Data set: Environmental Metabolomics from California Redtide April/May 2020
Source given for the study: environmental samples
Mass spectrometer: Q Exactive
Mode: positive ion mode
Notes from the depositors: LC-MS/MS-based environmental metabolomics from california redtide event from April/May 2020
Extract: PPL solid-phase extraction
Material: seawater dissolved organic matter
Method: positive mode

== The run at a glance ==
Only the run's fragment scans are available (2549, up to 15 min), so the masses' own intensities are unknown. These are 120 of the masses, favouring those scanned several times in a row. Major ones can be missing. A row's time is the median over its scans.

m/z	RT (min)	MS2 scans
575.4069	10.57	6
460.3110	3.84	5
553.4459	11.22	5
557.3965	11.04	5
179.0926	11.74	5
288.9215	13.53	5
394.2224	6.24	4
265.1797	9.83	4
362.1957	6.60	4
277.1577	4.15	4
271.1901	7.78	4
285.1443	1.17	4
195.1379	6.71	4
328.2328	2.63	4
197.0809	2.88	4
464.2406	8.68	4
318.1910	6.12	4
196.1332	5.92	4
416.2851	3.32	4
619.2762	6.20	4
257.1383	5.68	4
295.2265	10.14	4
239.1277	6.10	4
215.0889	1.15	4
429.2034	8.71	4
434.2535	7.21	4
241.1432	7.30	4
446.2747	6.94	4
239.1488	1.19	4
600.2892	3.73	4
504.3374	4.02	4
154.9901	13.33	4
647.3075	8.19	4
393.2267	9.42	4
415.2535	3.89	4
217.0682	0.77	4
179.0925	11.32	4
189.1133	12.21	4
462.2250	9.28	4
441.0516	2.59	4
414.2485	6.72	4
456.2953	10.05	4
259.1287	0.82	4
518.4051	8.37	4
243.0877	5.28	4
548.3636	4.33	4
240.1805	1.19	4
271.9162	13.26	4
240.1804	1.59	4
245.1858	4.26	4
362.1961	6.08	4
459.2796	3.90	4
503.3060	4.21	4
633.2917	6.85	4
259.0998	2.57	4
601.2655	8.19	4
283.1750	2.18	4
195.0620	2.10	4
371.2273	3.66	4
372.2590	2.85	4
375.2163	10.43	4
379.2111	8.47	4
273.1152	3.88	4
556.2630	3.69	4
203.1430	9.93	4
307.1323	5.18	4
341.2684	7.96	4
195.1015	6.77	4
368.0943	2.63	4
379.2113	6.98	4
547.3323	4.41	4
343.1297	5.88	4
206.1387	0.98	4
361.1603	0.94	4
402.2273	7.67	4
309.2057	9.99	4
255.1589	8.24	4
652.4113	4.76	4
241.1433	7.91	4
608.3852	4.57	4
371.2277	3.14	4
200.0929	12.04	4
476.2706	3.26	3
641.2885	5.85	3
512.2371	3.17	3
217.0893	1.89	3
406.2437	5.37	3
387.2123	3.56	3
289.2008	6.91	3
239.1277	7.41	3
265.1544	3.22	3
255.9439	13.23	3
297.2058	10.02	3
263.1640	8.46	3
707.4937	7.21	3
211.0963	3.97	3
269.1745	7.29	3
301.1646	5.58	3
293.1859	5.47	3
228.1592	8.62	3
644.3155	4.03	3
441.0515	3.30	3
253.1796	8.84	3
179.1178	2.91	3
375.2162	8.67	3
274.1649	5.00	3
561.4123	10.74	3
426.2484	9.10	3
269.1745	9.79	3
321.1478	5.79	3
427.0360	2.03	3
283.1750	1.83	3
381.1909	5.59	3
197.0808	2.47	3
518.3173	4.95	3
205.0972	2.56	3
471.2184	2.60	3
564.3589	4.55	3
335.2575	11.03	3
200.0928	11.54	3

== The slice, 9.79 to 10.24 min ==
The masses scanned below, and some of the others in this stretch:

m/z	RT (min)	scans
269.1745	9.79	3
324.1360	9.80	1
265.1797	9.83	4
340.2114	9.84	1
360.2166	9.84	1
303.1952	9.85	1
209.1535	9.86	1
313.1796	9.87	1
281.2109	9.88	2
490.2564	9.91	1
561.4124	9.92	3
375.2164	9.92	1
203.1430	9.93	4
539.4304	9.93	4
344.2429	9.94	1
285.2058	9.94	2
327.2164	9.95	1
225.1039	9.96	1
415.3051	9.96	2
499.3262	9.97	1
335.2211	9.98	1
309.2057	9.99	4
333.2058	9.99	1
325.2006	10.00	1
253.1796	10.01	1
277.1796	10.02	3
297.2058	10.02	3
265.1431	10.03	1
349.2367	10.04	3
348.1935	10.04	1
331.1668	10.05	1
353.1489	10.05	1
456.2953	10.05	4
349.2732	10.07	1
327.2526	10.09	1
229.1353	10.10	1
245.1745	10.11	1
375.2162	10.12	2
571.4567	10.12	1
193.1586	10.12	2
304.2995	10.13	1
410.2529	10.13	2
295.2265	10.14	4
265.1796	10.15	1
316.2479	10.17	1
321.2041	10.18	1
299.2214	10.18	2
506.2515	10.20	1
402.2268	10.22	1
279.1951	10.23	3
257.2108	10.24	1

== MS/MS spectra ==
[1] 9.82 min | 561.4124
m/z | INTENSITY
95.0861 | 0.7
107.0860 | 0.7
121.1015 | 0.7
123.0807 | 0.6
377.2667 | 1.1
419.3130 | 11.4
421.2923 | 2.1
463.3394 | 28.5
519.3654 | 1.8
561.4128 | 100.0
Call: Tentative composition C32H58NaO6+. (p = 0.53).
Assigned peaks: m/z 419.3130 C24H44NaO4+ loss of C8H14O2; m/z 421.2923 C23H42NaO5+ loss of C9H16O; m/z 463.3394 C26H48NaO5+ loss of C6H10O; m/z 519.3654 C29H52NaO6+ loss of C3H6; m/z 561.4128 C32H58NaO6+ (precursor)

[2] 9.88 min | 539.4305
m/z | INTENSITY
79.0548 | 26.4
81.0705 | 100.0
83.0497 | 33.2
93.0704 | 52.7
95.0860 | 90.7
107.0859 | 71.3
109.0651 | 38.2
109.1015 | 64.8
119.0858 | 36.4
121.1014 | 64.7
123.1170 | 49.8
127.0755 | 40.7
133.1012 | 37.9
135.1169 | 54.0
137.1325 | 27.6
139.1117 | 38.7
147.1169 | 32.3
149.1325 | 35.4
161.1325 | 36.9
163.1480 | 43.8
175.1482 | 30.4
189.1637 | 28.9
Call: By mass alone: 163.1480 C12H19+, 161.1325 C12H17+, 149.1325 C11H17+, 147.1169 C11H15+, 139.1117 C9H15O+, 137.1325 C10H17+, 135.1169 C10H15+, 127.0755 C7H11O2+, 123.1170 C9H15+, 119.0858 C9H11+, 109.1015 C8H13+, 109.0651 C7H9O+, 107.0859 C8H11+, 95.0860 C7H11+, 93.0704 C7H9+, 83.0497 C5H7O+. Formula: undetermined. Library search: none.

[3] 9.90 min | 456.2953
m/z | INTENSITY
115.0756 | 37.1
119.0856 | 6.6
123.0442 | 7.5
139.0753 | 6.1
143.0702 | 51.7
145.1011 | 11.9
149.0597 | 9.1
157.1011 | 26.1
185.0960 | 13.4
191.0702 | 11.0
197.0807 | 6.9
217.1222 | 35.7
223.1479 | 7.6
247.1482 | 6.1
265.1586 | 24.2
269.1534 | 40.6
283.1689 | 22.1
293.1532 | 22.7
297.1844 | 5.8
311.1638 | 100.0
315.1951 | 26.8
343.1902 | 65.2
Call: Formula candidates: C24H42NO7+ 0.52. If C24H42NO7+: fragment formulas: 343.1902 C21H27O4+, 247.1482 C19H19+, 223.1479 C17H19+, 217.1222 C14H17O2+, 197.0807 C10H13O4+, 191.0702 C11H11O3+, 185.0960 C13H13O+, 157.1011 C12H13+, 149.0597 C9H9O2+, 145.1011 C11H13+, 143.0702 C7H11O3+, 139.0753 C8H11O2+, 123.0442 C7H7O2+, 119.0856 C9H11+, 115.0756 C6H11O2+. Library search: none.

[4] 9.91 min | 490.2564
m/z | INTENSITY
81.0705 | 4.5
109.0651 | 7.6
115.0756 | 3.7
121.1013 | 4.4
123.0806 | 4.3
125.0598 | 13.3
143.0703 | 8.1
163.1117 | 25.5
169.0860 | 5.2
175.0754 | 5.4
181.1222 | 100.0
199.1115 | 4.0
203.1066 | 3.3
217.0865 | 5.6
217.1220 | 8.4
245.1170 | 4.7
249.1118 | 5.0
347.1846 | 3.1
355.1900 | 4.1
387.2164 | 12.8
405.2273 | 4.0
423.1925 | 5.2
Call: By mass alone: 163.1117 C11H15O+, 143.0703 C7H11O3+, 125.0598 C7H9O2+, 109.0651 C7H9O+. Formula candidates: C23H41NO8P+ 0.30. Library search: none.

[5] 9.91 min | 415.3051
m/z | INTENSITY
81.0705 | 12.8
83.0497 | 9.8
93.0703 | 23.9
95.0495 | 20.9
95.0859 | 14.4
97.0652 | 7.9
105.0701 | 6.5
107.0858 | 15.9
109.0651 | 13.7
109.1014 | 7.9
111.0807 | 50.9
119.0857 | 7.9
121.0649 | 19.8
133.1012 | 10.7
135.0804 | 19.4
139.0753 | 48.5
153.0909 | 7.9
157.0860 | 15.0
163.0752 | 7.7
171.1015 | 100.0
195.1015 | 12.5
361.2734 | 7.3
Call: Tentative composition C23H43O6+. (p = 0.61).
Assigned peaks: m/z 81.0705 C6H9+; m/z 83.0497 C5H7O+; m/z 93.0703 C7H9+; m/z 95.0495 C6H7O+; m/z 95.0859 C7H11+; m/z 97.0652 C6H9O+; m/z 105.0701 C8H9+; m/z 107.0858 C8H11+; m/z 109.0651 C7H9O+; m/z 109.1014 C8H13+; m/z 111.0807 C7H11O+; m/z 119.0857 C9H11+; m/z 121.0649 C8H9O+; m/z 135.0804 C9H11O+; m/z 139.0753 C8H11O2+; m/z 153.0909 C9H13O2+; m/z 157.0860 C8H13O3+; m/z 163.0752 C10H11O2+; m/z 171.1015 C9H15O3+; m/z 195.1015 C11H15O3+; m/z 361.2734 C23H37O3+ loss of 3 H2O

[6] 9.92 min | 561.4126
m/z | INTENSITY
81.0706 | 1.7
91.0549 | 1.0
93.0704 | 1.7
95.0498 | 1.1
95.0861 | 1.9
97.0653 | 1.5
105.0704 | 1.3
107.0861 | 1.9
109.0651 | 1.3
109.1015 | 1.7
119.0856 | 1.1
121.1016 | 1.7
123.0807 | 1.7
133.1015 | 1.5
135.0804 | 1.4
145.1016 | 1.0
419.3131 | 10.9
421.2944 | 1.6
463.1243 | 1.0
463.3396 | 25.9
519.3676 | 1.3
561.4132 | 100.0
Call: Tentative composition C32H58NaO6+. (p = 0.53).
Assigned peaks: m/z 81.0706 C6H9+; m/z 91.0549 C7H7+; m/z 93.0704 C7H9+; m/z 95.0498 C6H7O+; m/z 95.0861 C7H11+; m/z 97.0653 C6H9O+; m/z 105.0704 C8H9+; m/z 107.0861 C8H11+; m/z 109.0651 C7H9O+; m/z 109.1015 C8H13+; m/z 119.0856 C9H11+; m/z 135.0804 C9H11O+; m/z 419.3131 C24H44NaO4+ loss of C8H14O2; m/z 421.2944 C25H41O5+; m/z 463.3396 C26H48NaO5+ loss of C6H10O; m/z 519.3676 C29H52NaO6+ loss of C3H6; m/z 561.4132 C32H58NaO6+ (precursor)

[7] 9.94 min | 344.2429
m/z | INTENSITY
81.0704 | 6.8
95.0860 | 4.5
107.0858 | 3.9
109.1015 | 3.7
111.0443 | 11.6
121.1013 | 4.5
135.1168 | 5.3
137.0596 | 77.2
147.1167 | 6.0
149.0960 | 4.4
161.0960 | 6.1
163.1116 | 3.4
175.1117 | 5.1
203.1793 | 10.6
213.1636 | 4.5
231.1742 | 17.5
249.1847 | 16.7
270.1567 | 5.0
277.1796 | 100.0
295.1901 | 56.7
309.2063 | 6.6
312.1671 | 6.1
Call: C18H34NO5+; most likely C18H30O5 as [M+NH4]+. No structure assigned. (p = 0.99).
Assigned peaks: m/z 81.0704 C6H9+; m/z 95.0860 C7H11+; m/z 111.0443 C6H7O2+; m/z 135.1168 C10H15+; m/z 137.0596 C8H9O2+; m/z 147.1167 C11H15+; m/z 149.0960 C10H13O+; m/z 161.0960 C11H13O+; m/z 175.1117 C12H15O+; m/z 203.1793 C15H23+; m/z 213.1636 C16H21+; m/z 231.1742 C16H23O+; m/z 249.1847 C16H25O2+; m/z 277.1796 C17H25O3+; m/z 295.1901 C17H27O4+; m/z 309.2063 C18H29O4+ loss of H2O + NH3
Structure candidates for C18H30O5 [M+NH4]+, most likely first: 11-(2-methoxy-3,4-dimethyl-5-oxofuran-2-yl)undecanoic acid, COC1(CCCCCCCCCCC(=O)O)OC(=O)C(C)=C1C (0.21); COC(=O)CCCCCCCCCCC1(O)OC(=O)C(C)=C1C (0.05); methyl 13-oxo-13-(2-oxooxolan-3-yl)tridecanoate, COC(=O)CCCCCCCCCCCC(=O)C1CCOC1=O (0.04); other (0.70)

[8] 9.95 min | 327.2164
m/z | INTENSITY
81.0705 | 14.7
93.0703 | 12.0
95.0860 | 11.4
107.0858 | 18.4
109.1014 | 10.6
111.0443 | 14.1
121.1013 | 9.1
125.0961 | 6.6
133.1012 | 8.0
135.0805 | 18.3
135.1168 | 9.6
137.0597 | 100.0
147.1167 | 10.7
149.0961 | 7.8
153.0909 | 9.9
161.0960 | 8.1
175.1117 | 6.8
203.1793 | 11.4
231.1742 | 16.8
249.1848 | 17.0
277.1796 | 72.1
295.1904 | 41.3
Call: Appears at about the same time as scan 7, and the two masses fit one molecule, C18H30O5, as [M+NH4]+ there and [M+H]+ here. So this ion is probably C18H31O5+.
Assigned peaks: m/z 81.0705 C6H9+; m/z 93.0703 C7H9+; m/z 95.0860 C7H11+; m/z 107.0858 C8H11+; m/z 109.1014 C8H13+; m/z 111.0443 C6H7O2+; m/z 125.0961 C8H13O+; m/z 135.0805 C9H11O+ loss of C9H20O4; m/z 135.1168 C10H15+ loss of C8H16O5; m/z 137.0597 C8H9O2+ loss of C10H22O3; m/z 147.1167 C11H15+ loss of C7H16O5; m/z 149.0961 C10H13O+ loss of C8H18O4; m/z 153.0909 C9H13O2+ loss of C9H18O3; m/z 161.0960 C11H13O+; m/z 175.1117 C12H15O+; m/z 203.1793 C15H23+ loss of C3H8O5; m/z 231.1742 C16H23O+; m/z 249.1848 C16H25O2+ loss of C2H6O3; m/z 277.1796 C17H25O3+; m/z 295.1904 C17H27O4+ loss of CH4O
Structure candidates for C18H30O5 [M+H]+, most likely first: 11-(2-methoxy-3,4-dimethyl-5-oxofuran-2-yl)undecanoic acid, COC1(CCCCCCCCCCC(=O)O)OC(=O)C(C)=C1C (0.41); COC(=O)CCCCCCCCCCC1(O)OC(=O)C(C)=C1C (0.11); other (0.48)

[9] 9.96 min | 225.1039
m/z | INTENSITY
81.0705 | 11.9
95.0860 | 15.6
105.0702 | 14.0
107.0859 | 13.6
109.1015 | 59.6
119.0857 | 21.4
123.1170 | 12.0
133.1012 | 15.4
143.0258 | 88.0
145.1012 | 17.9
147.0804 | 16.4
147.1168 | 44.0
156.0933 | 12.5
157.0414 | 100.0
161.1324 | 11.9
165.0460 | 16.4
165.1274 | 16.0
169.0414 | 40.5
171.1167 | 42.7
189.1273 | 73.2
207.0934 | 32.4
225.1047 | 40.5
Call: C13H18ClO+; most likely C13H17ClO as [M+H]+. No structure assigned. (p = 0.78).
Assigned peaks: m/z 81.0705 C6H9+ loss of C7H9ClO; m/z 95.0860 C7H11+ loss of C6H7ClO; m/z 105.0702 C8H9+ loss of C5H9ClO; m/z 107.0859 C8H11+ loss of C5H7ClO; m/z 109.1015 C8H13+ loss of C5H5ClO; m/z 119.0857 C9H11+ loss of C4H7ClO; m/z 123.1170 C9H15+ loss of C4H3ClO; m/z 143.0258 C7H8ClO+ loss of C6H10; m/z 145.1012 C11H13+ loss of C2H5ClO; m/z 147.0804 C10H11O+ loss of C3H7Cl; m/z 147.1168 C11H15+ loss of C2H3ClO; m/z 157.0414 C8H10ClO+ loss of C5H8; m/z 161.1324 C12H17+ loss of CHClO; m/z 165.0460 C10H10Cl+ loss of C3H8O; m/z 165.1274 C11H17O+ loss of C2HCl; m/z 169.0414 C9H10ClO+ loss of C4H8; m/z 171.1167 C13H15+; m/z 189.1273 C13H17O+ loss of HCl; m/z 207.0934 C13H16Cl+ loss of H2O; m/z 225.1047 C13H18ClO+ (precursor)

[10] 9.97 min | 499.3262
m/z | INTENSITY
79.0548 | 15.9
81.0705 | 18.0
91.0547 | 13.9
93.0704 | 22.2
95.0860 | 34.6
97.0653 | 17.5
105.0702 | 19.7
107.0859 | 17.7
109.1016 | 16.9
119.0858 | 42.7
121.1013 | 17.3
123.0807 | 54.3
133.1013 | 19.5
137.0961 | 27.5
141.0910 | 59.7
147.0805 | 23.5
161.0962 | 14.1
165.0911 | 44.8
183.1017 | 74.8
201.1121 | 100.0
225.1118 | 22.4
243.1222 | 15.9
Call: C27H47O8+; most likely C27H46O8 as [M+H]+. No structure assigned. (p = 0.86).
Assigned peaks: m/z 79.0548 C6H7+; m/z 81.0705 C6H9+; m/z 91.0547 C7H7+; m/z 93.0704 C7H9+; m/z 95.0860 C7H11+; m/z 97.0653 C6H9O+; m/z 105.0702 C8H9+; m/z 107.0859 C8H11+; m/z 109.1016 C8H13+; m/z 119.0858 C9H11+; m/z 137.0961 C9H13O+; m/z 141.0910 C8H13O2+; m/z 147.0805 C10H11O+; m/z 161.0962 C11H13O+; m/z 165.0911 C10H13O2+; m/z 183.1017 C10H15O3+; m/z 201.1121 C10H17O4+; m/z 225.1118 C12H17O4+; m/z 243.1222 C12H19O5+

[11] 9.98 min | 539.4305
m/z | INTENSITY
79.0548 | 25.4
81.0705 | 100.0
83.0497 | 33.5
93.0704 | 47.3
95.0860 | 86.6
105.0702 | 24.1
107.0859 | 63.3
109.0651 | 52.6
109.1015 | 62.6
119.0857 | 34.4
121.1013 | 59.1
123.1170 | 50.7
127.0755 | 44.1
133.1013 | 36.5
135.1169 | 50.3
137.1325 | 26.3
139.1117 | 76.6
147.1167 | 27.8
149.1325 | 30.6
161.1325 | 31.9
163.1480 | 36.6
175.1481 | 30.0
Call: By mass alone: 163.1480 C12H19+, 161.1325 C12H17+, 149.1325 C11H17+, 147.1167 C11H15+, 139.1117 C9H15O+, 137.1325 C10H17+, 135.1169 C10H15+, 127.0755 C7H11O2+, 123.1170 C9H15+, 119.0857 C9H11+, 109.1015 C8H13+, 109.0651 C7H9O+, 107.0859 C8H11+, 105.0702 C8H9+, 95.0860 C7H11+, 93.0704 C7H9+. Formula: undetermined. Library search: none.

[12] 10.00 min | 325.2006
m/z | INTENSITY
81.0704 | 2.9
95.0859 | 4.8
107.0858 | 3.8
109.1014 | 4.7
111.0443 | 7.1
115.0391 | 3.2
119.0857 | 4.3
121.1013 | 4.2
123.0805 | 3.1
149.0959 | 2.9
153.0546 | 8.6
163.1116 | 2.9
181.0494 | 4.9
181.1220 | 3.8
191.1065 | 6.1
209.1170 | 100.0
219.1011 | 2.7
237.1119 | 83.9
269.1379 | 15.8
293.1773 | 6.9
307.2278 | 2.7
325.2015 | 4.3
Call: C18H29O5+; most likely C18H28O5 as [M+H]+. No structure assigned. (p = 0.82).
Assigned peaks: m/z 95.0859 C7H11+; m/z 109.1014 C8H13+; m/z 111.0443 C6H7O2+; m/z 119.0857 C9H11+; m/z 153.0546 C8H9O3+ loss of C10H20O2; m/z 181.0494 C9H9O4+ loss of C9H20O; m/z 191.1065 C12H15O2+ loss of C6H14O3; m/z 209.1170 C12H17O3+ loss of C6H12O2; m/z 237.1119 C13H17O4+ loss of C5H12O; m/z 269.1379 C14H21O5+ loss of C4H8; m/z 325.2015 C18H29O5+ (precursor)

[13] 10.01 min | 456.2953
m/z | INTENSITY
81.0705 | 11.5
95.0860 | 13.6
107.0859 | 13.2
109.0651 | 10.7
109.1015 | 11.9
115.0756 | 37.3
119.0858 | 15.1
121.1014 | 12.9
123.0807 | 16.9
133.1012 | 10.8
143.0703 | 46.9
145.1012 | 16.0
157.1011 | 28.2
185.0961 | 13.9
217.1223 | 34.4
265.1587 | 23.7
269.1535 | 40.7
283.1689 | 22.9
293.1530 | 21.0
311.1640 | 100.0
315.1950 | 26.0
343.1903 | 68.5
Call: Tentative composition C24H42NO7+. Another ion of the same compound would help confirm this. (p = 0.61).
Assigned peaks: m/z 81.0705 C6H9+; m/z 95.0860 C7H11+; m/z 107.0859 C8H11+; m/z 109.0651 C7H9O+; m/z 109.1015 C8H13+; m/z 115.0756 C6H11O2+; m/z 119.0858 C9H11+; m/z 143.0703 C7H11O3+; m/z 145.1012 C11H13+; m/z 157.1011 C12H13+; m/z 185.0961 C13H13O+; m/z 217.1223 C14H17O2+; m/z 343.1903 C21H27O4+

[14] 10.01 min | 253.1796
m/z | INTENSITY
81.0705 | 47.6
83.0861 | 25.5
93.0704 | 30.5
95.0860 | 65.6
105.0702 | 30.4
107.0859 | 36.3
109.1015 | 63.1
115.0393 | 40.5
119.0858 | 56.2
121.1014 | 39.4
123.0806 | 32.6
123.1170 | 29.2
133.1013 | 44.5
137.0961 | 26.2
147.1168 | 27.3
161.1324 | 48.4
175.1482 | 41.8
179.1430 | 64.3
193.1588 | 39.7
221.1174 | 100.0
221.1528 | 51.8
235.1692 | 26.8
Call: The ion is C15H25O3+. (p = 1.00).
Assigned peaks: m/z 81.0705 C6H9+ loss of C9H16O3; m/z 83.0861 C6H11+ loss of C9H14O3; m/z 93.0704 C7H9+ loss of C8H16O3; m/z 95.0860 C7H11+ loss of C8H14O3; m/z 105.0702 C8H9+ loss of C7H16O3; m/z 107.0859 C8H11+ loss of C7H14O3; m/z 109.1015 C8H13+ loss of C7H12O3; m/z 115.0393 C5H7O3+ loss of C10H18; m/z 119.0858 C9H11+ loss of C6H14O3; m/z 123.1170 C9H15+ loss of C6H10O3; m/z 137.0961 C9H13O+ loss of C6H12O2; m/z 147.1168 C11H15+ loss of C4H10O3; m/z 161.1324 C12H17+ loss of C3H8O3; m/z 175.1482 C13H19+ loss of C2H6O3; m/z 179.1430 C12H19O+ loss of C3H6O2; m/z 193.1588 C13H21O+ loss of C2H4O2; m/z 235.1692 C15H23O2+ loss of H2O

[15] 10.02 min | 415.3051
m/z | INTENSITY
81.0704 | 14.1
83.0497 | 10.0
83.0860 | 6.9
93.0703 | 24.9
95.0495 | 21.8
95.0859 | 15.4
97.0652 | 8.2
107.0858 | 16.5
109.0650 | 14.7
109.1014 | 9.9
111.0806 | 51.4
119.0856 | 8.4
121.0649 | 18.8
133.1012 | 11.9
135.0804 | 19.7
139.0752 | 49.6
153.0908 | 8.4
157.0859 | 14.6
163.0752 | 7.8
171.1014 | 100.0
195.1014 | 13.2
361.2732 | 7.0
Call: Tentative composition C23H43O6+. (p = 0.61).
Assigned peaks: m/z 81.0704 C6H9+; m/z 83.0497 C5H7O+; m/z 83.0860 C6H11+; m/z 93.0703 C7H9+; m/z 95.0495 C6H7O+; m/z 95.0859 C7H11+; m/z 97.0652 C6H9O+; m/z 107.0858 C8H11+; m/z 109.0650 C7H9O+; m/z 109.1014 C8H13+; m/z 111.0806 C7H11O+; m/z 119.0856 C9H11+; m/z 121.0649 C8H9O+; m/z 135.0804 C9H11O+; m/z 139.0752 C8H11O2+; m/z 153.0908 C9H13O2+; m/z 157.0859 C8H13O3+; m/z 163.0752 C10H11O2+; m/z 171.1014 C9H15O3+; m/z 195.1014 C11H15O3+; m/z 361.2732 C23H37O3+ loss of 3 H2O

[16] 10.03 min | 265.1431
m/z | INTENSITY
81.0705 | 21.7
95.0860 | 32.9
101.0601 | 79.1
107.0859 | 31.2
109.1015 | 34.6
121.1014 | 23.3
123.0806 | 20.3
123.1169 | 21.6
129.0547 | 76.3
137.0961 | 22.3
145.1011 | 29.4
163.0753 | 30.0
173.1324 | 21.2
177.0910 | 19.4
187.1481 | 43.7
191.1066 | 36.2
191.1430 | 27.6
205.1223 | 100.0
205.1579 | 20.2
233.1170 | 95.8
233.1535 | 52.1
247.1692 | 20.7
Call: C15H21O4+; most likely C15H20O4 as [M+H]+. No structure assigned. (p = 0.98).
Assigned peaks: m/z 81.0705 C6H9+ loss of C9H12O4; m/z 95.0860 C7H11+ loss of C8H10O4; m/z 101.0601 C5H9O2+ loss of C10H12O2; m/z 107.0859 C8H11+ loss of C7H10O4; m/z 109.1015 C8H13+ loss of C7H8O4; m/z 123.1169 C9H15+ loss of C6H6O4; m/z 129.0547 C6H9O3+ loss of C9H12O; m/z 137.0961 C9H13O+ loss of C6H8O3; m/z 145.1011 C11H13+ loss of C4H8O4; m/z 163.0753 C10H11O2+ loss of C5H10O2; m/z 173.1324 C13H17+ loss of C2H4O4; m/z 177.0910 C11H13O2+ loss of C4H8O2; m/z 187.1481 C14H19+ loss of CH2O4; m/z 191.1066 C12H15O2+ loss of C3H6O2; m/z 191.1430 C13H19O+ loss of C2H2O3; m/z 205.1223 C13H17O2+ loss of C2H4O2; m/z 233.1170 C14H17O3+ loss of CH4O

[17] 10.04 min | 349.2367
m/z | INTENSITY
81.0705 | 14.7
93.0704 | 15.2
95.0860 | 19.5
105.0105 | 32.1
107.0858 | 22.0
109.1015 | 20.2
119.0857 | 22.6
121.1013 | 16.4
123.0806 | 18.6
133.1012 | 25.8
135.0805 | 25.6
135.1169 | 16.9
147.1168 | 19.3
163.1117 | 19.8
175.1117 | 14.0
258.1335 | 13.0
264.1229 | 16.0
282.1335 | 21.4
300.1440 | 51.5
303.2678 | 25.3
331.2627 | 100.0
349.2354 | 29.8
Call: C21H33O4+; most likely C21H32O4 as [M+H]+. No structure assigned. (p = 0.78).
Assigned peaks: m/z 81.0705 C6H9+; m/z 93.0704 C7H9+; m/z 95.0860 C7H11+; m/z 107.0858 C8H11+; m/z 109.1015 C8H13+; m/z 119.0857 C9H11+; m/z 135.0805 C9H11O+; m/z 135.1169 C10H15+; m/z 147.1168 C11H15+; m/z 163.1117 C11H15O+ loss of C10H18O3; m/z 175.1117 C12H15O+ loss of C9H18O3; m/z 349.2354 C21H33O4+ (precursor)

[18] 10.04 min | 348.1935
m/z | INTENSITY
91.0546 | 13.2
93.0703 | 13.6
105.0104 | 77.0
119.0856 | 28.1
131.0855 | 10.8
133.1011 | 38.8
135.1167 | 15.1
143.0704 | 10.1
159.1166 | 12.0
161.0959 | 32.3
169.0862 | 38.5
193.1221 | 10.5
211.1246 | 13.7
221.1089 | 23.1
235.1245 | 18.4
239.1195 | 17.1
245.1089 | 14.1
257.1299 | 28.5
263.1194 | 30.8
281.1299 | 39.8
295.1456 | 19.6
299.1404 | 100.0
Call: C17H31ClNO4+; most likely C17H27ClO4 as [M+NH4]+. No structure assigned. Another ion of the same compound would help confirm this. (p = 0.72).
Assigned peaks: m/z 91.0546 C7H7+; m/z 93.0703 C7H9+; m/z 105.0104 C4H6ClO+; m/z 119.0856 C9H11+; m/z 131.0855 C10H11+; m/z 135.1167 C10H15+; m/z 143.0704 C7H11O3+; m/z 159.1166 C12H15+; m/z 161.0959 C11H13O+; m/z 169.0862 C9H13O3+ loss of C8H18ClNO; m/z 211.1246 C13H20Cl+ loss of C4H11NO4; m/z 221.1089 C14H18Cl+; m/z 235.1245 C15H20Cl+; m/z 239.1195 C14H20ClO+; m/z 245.1089 C16H18Cl+; m/z 257.1299 C14H22ClO2+ loss of C3H9NO2; m/z 263.1194 C16H20ClO+; m/z 281.1299 C16H22ClO2+; m/z 295.1456 C17H24ClO2+ loss of 2 H2O + NH3; m/z 299.1404 C16H24ClO3+

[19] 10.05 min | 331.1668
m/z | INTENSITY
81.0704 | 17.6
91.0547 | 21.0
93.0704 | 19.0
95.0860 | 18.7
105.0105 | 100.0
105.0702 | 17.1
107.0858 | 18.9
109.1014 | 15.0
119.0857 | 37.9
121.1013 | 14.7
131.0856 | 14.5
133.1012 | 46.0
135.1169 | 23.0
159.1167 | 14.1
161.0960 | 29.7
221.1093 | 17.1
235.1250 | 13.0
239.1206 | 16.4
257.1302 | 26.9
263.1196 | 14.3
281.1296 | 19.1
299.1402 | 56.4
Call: Comes out with scan 18, and together they fit one molecule, C17H27ClO4, as [M+NH4]+ there and [M+H]+ here. Going by this scan only: Mass differences fit CH4O to 299.1402. Formula candidates: C16H28O5P+ 0.65. Top candidate: [M+H]+ of C16H27O5P. If C16H28O5P+: peaks explained: 299.1402 C15H24O4P+, 281.1296 C15H22O3P+, 257.1302 C13H22O3P+, 161.0960 C11H13O+, 159.1167 C12H15+, 135.1169 C10H15+, 131.0856 C10H11+, 119.0857 C9H11+, 109.1014 C8H13+, 107.0858 C8H11+, 105.0702 C8H9+, 95.0860 C7H11+, 93.0704 C7H9+, 91.0547 C7H7+, 81.0704 C6H9+. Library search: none.

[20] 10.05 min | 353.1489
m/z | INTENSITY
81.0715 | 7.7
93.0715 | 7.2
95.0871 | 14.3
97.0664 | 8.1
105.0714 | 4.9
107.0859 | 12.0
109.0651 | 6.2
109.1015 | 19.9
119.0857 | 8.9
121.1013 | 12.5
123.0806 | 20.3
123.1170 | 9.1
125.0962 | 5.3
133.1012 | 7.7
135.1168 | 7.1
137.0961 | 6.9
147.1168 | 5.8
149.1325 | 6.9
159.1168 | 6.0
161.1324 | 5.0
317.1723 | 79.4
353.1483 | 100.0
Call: Comes out with scan 18, and together they fit one molecule, C17H27ClO4, as [M+NH4]+ there and [M+Na]+ here. That would make the ion C17H27ClNaO4+.
Assigned peaks: m/z 107.0859 C8H11+; m/z 109.0651 C7H9O+; m/z 109.1015 C8H13+; m/z 119.0857 C9H11+; m/z 123.1170 C9H15+; m/z 125.0962 C8H13O+; m/z 135.1168 C10H15+; m/z 137.0961 C9H13O+; m/z 147.1168 C11H15+; m/z 149.1325 C11H17+; m/z 159.1168 C12H15+; m/z 161.1324 C12H17+ loss of C5H10ClNaO4; m/z 317.1723 C17H26NaO4+ loss of HCl; m/z 353.1483 C17H27ClNaO4+ (precursor)

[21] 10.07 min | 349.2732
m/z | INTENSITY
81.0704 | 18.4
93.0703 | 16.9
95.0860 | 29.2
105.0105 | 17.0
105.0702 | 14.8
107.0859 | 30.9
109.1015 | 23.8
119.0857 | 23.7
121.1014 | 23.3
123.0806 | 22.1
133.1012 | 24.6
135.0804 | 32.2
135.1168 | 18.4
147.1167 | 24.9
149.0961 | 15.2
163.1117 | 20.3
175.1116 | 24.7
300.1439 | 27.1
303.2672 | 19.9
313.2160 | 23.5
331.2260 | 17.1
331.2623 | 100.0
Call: The ion is C22H37O3+. (p = 1.00).
Assigned peaks: m/z 81.0704 C6H9+; m/z 93.0703 C7H9+; m/z 95.0860 C7H11+; m/z 105.0702 C8H9+; m/z 107.0859 C8H11+; m/z 109.1015 C8H13+; m/z 119.0857 C9H11+; m/z 135.0804 C9H11O+; m/z 135.1168 C10H15+; m/z 147.1167 C11H15+; m/z 149.0961 C10H13O+; m/z 163.1117 C11H15O+ loss of C11H22O2; m/z 175.1116 C12H15O+ loss of C10H22O2
Structure candidates for C22H36O3 [M+H]+, most likely first: CC=Cc1oc(CCCCCCCCCCCCC(=O)O)c(C)c1C (in silico) (0.06); CCCC=Cc1oc(CCCCCCCCCCC(=O)O)c(C)c1C (0.06); other (0.88)

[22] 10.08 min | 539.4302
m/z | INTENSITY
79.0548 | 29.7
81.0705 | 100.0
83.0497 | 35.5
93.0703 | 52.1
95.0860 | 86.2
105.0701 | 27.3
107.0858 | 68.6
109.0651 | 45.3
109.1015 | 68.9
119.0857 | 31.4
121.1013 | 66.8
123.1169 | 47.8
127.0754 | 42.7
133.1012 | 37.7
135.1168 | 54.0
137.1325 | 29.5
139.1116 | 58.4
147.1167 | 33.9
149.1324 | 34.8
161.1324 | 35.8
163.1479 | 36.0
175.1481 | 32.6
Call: By mass alone: 163.1479 C12H19+, 161.1324 C12H17+, 149.1324 C11H17+, 147.1167 C11H15+, 139.1116 C9H15O+, 137.1325 C10H17+, 135.1168 C10H15+, 127.0754 C7H11O2+, 123.1169 C9H15+, 119.0857 C9H11+, 109.1015 C8H13+, 109.0651 C7H9O+, 107.0858 C8H11+, 105.0701 C8H9+, 95.0860 C7H11+, 93.0703 C7H9+, 83.0497 C5H7O+. Formula: undetermined. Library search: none.

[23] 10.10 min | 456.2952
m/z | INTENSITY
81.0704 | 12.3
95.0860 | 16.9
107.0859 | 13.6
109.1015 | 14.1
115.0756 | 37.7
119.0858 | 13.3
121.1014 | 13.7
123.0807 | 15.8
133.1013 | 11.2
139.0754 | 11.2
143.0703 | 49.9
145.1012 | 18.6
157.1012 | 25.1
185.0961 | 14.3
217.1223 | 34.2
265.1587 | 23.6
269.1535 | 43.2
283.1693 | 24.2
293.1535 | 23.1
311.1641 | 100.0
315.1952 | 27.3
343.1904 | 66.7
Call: By mass alone: 157.1012 C12H13+, 145.1012 C11H13+, 143.0703 C7H11O3+, 119.0858 C9H11+, 115.0756 C6H11O2+, 109.1015 C8H13+, 107.0859 C8H11+, 95.0860 C7H11+, 81.0704 C6H9+. Formula: undetermined. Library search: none.

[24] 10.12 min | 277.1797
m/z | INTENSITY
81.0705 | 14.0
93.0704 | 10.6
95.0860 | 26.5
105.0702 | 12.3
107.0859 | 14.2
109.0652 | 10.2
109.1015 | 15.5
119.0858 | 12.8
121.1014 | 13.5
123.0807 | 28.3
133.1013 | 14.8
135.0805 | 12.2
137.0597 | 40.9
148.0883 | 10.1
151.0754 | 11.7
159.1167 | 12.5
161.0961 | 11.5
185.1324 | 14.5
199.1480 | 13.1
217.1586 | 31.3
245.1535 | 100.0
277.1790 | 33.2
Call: The ion is C17H25O3+. (p = 1.00).
Assigned peaks: m/z 81.0705 C6H9+ loss of C11H16O3; m/z 93.0704 C7H9+ loss of C10H16O3; m/z 95.0860 C7H11+ loss of C10H14O3; m/z 105.0702 C8H9+ loss of C9H16O3; m/z 107.0859 C8H11+ loss of C9H14O3; m/z 109.0652 C7H9O+ loss of C10H16O2; m/z 109.1015 C8H13+ loss of C9H12O3; m/z 119.0858 C9H11+ loss of C8H14O3; m/z 135.0805 C9H11O+ loss of C8H14O2; m/z 137.0597 C8H9O2+ loss of C9H16O; m/z 148.0883 C10H12O+•; m/z 151.0754 C9H11O2+ loss of C8H14O; m/z 159.1167 C12H15+ loss of C5H10O3; m/z 161.0961 C11H13O+ loss of C6H12O2; m/z 185.1324 C14H17+ loss of C3H8O3; m/z 199.1480 C15H19+ loss of C2H6O3; m/z 217.1586 C15H21O+ loss of C2H4O2; m/z 245.1535 C16H21O2+ loss of CH4O; m/z 277.1790 C17H25O3+ (precursor)

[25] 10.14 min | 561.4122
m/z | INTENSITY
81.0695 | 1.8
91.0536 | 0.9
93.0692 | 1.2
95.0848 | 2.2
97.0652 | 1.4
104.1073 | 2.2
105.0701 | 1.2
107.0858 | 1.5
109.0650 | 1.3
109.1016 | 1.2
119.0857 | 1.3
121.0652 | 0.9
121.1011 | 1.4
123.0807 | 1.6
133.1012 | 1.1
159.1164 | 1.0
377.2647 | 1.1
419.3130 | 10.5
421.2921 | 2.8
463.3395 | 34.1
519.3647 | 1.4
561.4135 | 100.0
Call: Tentative composition C32H58NaO6+. (p = 0.53).
Assigned peaks: m/z 81.0695 C6H9+; m/z 95.0848 C7H11+; m/z 97.0652 C6H9O+; m/z 107.0858 C8H11+; m/z 419.3130 C24H44NaO4+ loss of C8H14O2; m/z 421.2921 C23H42NaO5+ loss of C9H16O; m/z 463.3395 C26H48NaO5+ loss of C6H10O; m/z 561.4135 C32H58NaO6+ (precursor)

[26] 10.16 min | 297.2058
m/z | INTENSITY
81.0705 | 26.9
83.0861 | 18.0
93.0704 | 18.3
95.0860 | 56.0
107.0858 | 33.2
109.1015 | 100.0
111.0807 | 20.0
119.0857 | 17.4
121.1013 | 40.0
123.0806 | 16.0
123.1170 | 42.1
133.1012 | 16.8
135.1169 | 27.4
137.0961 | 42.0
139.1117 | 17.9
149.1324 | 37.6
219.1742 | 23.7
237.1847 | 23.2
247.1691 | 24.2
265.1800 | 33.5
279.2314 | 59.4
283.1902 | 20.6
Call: The ion is C17H29O4+. (p = 0.96).
Assigned peaks: m/z 81.0705 C6H9+; m/z 83.0861 C6H11+; m/z 93.0704 C7H9+; m/z 95.0860 C7H11+; m/z 107.0858 C8H11+ loss of C9H18O4; m/z 109.1015 C8H13+ loss of C9H16O4; m/z 111.0807 C7H11O+ loss of C10H18O3; m/z 119.0857 C9H11+ loss of C8H18O4; m/z 123.1170 C9H15+ loss of C8H14O4; m/z 135.1169 C10H15+ loss of C7H14O4; m/z 137.0961 C9H13O+ loss of C8H16O3; m/z 139.1117 C9H15O+ loss of C8H14O3; m/z 149.1324 C11H17+ loss of C6H12O4; m/z 219.1742 C15H23O+ loss of C2H6O3; m/z 237.1847 C15H25O2+ loss of C2H4O2; m/z 247.1691 C16H23O2+; m/z 265.1800 C16H25O3+ loss of CH4O; m/z 283.1902 C16H27O4+ loss of CH2

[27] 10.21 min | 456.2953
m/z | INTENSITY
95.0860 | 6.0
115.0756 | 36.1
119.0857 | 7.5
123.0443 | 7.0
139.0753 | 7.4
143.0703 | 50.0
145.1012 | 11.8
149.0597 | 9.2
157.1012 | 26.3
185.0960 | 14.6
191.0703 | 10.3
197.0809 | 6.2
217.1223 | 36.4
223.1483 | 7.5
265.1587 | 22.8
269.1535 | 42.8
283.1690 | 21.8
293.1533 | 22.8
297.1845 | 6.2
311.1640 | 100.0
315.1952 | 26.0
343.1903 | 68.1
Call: Tentative composition C24H42NO7+. Another ion of the same compound would help confirm this. (p = 0.50).
Assigned peaks: m/z 95.0860 C7H11+; m/z 115.0756 C6H11O2+; m/z 119.0857 C9H11+; m/z 123.0443 C7H7O2+; m/z 139.0753 C8H11O2+; m/z 143.0703 C7H11O3+; m/z 145.1012 C11H13+; m/z 149.0597 C9H9O2+; m/z 157.1012 C12H13+; m/z 185.0960 C13H13O+; m/z 191.0703 C11H11O3+; m/z 197.0809 C10H13O4+; m/z 217.1223 C14H17O2+; m/z 223.1483 C17H19+; m/z 343.1903 C21H27O4+

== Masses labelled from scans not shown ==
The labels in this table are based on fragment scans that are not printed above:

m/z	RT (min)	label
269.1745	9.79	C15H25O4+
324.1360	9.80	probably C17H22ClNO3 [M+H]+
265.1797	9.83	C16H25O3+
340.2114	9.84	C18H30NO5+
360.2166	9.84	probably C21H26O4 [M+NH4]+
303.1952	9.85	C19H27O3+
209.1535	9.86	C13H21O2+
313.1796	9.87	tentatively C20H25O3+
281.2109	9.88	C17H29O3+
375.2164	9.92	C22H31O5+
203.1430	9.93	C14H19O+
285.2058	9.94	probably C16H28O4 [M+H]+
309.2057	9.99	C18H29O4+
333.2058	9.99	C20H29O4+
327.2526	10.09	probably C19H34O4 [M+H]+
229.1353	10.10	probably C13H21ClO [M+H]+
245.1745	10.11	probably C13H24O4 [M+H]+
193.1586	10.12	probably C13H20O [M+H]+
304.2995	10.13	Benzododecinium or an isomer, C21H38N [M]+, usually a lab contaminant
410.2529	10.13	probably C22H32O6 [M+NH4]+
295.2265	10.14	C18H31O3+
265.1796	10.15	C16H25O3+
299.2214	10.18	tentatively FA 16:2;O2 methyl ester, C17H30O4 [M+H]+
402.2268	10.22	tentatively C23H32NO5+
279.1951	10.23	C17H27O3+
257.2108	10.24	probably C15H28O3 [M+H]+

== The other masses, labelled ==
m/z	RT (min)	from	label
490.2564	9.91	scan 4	not assigned
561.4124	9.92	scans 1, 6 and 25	tentatively C32H58NaO6+
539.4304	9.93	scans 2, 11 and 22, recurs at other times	not assigned (perhaps background, or a peak's tail)
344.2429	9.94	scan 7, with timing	probably [M+NH4]+ of the molecule that gives 327.2164 (C18H30O5)
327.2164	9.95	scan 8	probably C18H30O5 [M+H]+
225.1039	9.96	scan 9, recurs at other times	probably C13H17ClO [M+H]+ (perhaps background, or a peak's tail)
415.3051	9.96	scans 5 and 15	tentatively C23H43O6+
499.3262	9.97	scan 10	probably C27H46O8 [M+H]+
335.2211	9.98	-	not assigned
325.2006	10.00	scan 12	probably C18H28O5 [M+H]+
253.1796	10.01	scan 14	C15H25O3+
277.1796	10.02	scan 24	C17H25O3+
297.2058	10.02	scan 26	C17H29O4+
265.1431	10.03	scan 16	probably C15H20O4 [M+H]+
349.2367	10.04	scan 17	probably C21H32O4 [M+H]+
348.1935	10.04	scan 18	probably C17H27ClO4 [M+NH4]+
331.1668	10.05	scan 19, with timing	probably [M+H]+ of the molecule that gives 348.1935 (C17H27ClO4)
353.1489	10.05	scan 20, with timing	probably [M+Na]+ of the molecule that gives 348.1935 (C17H27ClO4)
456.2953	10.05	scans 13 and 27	tentatively C24H42NO7+
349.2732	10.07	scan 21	C22H37O3+
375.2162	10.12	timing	probably [M+H-H2O]+ of the molecule that gives 410.2529 (C22H32O6)
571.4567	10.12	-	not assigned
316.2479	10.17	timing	probably [M+NH4]+ of the molecule that gives 299.2214 (tentatively FA 16:2;O2 methyl ester)
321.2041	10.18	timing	probably [M+Na]+ of the molecule that gives 299.2214 (tentatively FA 16:2;O2 methyl ester)
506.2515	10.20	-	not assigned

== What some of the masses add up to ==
- At 9.95 min, 2 masses probably come from one molecule, C18H30O5: 327.2164 [M+H]+ and 344.2429 [M+NH4]+.
- At 10.04 min, 3 masses probably come from one molecule, C17H27ClO4: 348.1935 [M+NH4]+, 331.1668 [M+H]+ and 353.1489 [M+Na]+.
- At 10.13 min, 2 masses probably come from one molecule, C22H32O6: 410.2529 [M+NH4]+ and 375.2162 [M+H-H2O]+.
- At 10.18 min, 3 masses probably come from one molecule, tentatively FA 16:2;O2 methyl ester (C17H30O4): 299.2214 [M+H]+, 321.2041 [M+Na]+ and 316.2479 [M+NH4]+.